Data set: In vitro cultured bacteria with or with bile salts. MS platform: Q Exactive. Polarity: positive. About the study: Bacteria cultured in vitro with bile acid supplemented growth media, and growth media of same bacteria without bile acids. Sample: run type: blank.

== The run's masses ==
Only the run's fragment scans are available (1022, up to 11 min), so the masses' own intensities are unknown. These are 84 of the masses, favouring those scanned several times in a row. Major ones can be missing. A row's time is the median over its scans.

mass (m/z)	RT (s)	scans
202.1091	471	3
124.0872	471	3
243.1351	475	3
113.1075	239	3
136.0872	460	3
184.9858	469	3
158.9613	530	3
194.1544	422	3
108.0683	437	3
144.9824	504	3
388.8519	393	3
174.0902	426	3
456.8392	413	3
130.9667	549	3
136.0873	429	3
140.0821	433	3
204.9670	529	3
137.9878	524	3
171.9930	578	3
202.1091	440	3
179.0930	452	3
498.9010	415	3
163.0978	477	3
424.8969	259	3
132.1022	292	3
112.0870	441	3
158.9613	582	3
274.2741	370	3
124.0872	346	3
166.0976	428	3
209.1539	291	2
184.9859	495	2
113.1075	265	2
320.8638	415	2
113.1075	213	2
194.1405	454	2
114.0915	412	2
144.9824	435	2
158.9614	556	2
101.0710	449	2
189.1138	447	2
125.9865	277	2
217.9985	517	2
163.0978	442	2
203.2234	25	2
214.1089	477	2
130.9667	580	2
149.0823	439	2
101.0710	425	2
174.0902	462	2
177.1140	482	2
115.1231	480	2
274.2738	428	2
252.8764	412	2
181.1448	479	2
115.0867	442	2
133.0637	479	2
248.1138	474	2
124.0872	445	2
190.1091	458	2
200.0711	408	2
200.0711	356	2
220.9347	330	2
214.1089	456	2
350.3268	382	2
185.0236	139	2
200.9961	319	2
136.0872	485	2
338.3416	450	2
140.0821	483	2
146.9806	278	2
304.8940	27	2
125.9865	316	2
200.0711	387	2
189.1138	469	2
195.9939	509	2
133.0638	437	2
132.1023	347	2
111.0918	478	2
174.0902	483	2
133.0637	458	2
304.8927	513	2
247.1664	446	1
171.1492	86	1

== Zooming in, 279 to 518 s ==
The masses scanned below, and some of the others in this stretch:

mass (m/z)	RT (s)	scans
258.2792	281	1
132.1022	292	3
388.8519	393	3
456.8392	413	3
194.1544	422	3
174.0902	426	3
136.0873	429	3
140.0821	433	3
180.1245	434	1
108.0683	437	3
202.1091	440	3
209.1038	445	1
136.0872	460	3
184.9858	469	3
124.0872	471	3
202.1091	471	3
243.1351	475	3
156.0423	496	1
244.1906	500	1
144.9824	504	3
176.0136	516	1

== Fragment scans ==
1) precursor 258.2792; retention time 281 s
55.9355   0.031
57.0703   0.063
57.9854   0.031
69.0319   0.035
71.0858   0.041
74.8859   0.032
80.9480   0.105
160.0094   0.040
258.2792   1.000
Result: Best ion formula, uncertain: C16H36NO+.

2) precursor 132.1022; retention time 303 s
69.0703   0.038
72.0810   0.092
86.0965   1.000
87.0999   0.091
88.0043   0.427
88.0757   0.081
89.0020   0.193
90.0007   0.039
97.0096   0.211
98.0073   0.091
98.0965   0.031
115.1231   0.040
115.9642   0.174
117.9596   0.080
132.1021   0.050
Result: C6H14NO2+; most likely C6H13NO2 as [M+H]+. No structure assigned. Much of the strong signal is not assigned to this ion.

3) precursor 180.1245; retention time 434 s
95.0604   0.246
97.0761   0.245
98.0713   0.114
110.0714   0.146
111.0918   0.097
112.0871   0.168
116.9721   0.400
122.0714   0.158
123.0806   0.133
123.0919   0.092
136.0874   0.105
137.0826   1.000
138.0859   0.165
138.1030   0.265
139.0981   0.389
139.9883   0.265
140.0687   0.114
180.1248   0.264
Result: Best ion formula, uncertain: C8H14N5+.
Fragment ions: 180.1248 = precursor; 139.0981 = C6H11N4+ (loss of C2H3N); 138.1030 = C7H12N3+ (loss of CH2N2); 137.0826 = C6H9N4+ (loss of C2H5N); 136.0874 = C7H10N3+ (loss of CH4N2); 123.0919 = C7H11N2+ (loss of CH3N3); 122.0714 = C6H8N3+ (loss of C2H6N2); 112.0871 = C5H10N3+ (loss of C3H4N2); 111.0918 = C6H11N2+ (loss of C2H3N3); 110.0714 = C5H8N3+ (loss of C3H6N2); 98.0713 = C4H8N3+ (loss of C4H6N2); 97.0761 = C5H9N2+ (loss of C3H5N3); 95.0604 = C5H7N2+ (loss of C3H7N3)

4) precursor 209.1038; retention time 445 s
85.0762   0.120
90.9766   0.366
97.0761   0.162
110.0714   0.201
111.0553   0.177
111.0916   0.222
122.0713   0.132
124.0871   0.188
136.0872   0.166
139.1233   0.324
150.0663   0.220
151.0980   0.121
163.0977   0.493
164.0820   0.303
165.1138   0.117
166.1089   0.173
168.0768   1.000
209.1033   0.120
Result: Best ion formula, uncertain: C9H13N4O2+.
Fragment ions: 209.1033 = precursor; 168.0768 = C7H10N3O2+ (loss of C2H3N); 165.1138 = C8H13N4+ (loss of CO2); 164.0820 = C8H10N3O+ (loss of CH3NO); 163.0977 = C8H11N4+ (loss of CH2O2); 151.0980 = C7H11N4+ (loss of C2H2O2); 150.0663 = C7H8N3O+ (loss of C2H5NO); 136.0872 = C7H10N3+ (loss of C2H3NO2); 124.0871 = C6H10N3+ (loss of C3H3NO2); 122.0713 = C6H8N3+ (loss of C3H5NO2); 111.0916 = C6H11N2+ (loss of C3H2N2O2); 111.0553 = C5H7N2O+ (loss of C4H6N2O); 110.0714 = C5H8N3+ (loss of C4H5NO2); 97.0761 = C5H9N2+; 85.0762 = C4H9N2+

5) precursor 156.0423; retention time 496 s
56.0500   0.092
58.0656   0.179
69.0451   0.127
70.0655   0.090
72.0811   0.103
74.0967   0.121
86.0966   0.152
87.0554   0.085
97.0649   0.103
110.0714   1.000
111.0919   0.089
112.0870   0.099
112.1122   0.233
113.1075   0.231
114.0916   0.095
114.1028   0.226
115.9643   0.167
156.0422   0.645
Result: Best ion formula, uncertain: C3H11NO4P+. The call may need more than this one scan. Much of the strong signal is not assigned to this ion.

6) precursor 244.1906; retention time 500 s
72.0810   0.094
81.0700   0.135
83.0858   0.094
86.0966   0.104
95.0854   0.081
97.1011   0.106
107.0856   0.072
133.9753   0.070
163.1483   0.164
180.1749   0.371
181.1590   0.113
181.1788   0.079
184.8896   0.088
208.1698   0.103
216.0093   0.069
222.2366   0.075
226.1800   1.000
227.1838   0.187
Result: Likely N-Undecanoylglycine, CCCCCCCCCCC(=O)NCC(=O)O or a close isomer (C13H25NO3, [M+H]+). Class: Carboxylic acids and derivatives.
Fragment ions: 226.1800 = C13H24NO2+ (loss of H2O); 208.1698 = C13H22NO+ (loss of 2 H2O); 181.1590 = C12H21O+ (loss of CH5NO2); 180.1749 = C12H22N+ (loss of CH2O2 + H2O); 163.1483 = C12H19+; 107.0856 = C8H11+; 97.1011 = C7H13+; 95.0854 = C7H11+; 86.0966 = C5H12N+; 83.0858 = C6H11+; 81.0700 = C6H9+; 72.0810 = C4H10N+

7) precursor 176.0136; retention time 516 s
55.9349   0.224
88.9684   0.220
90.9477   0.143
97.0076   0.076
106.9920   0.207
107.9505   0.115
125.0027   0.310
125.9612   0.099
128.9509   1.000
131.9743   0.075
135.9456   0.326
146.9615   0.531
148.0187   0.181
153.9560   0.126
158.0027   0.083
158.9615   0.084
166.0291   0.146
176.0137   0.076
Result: Reads as inorganic or metal-containing ion.

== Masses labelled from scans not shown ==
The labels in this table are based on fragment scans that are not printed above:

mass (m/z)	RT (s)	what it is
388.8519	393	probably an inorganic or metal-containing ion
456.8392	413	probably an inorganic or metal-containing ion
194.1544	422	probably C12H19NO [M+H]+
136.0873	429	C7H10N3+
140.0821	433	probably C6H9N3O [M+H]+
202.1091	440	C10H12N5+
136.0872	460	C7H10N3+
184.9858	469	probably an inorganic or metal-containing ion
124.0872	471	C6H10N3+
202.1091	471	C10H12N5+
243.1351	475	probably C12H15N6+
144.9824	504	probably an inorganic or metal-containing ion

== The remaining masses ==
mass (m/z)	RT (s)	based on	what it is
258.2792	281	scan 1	tentatively C16H36NO+
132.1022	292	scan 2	probably C6H13NO2 [M+H]+ (the spectrum may be mixed)
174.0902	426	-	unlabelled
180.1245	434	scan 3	tentatively C8H14N5+
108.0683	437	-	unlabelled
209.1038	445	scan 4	tentatively C9H13N4O2+
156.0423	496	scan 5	tentatively C3H11NO4P+ (the spectrum may be mixed)
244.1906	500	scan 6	likely N-Undecanoylglycine or an isomer, C13H25NO3 [M+H]+
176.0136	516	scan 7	probably an inorganic or metal-containing ion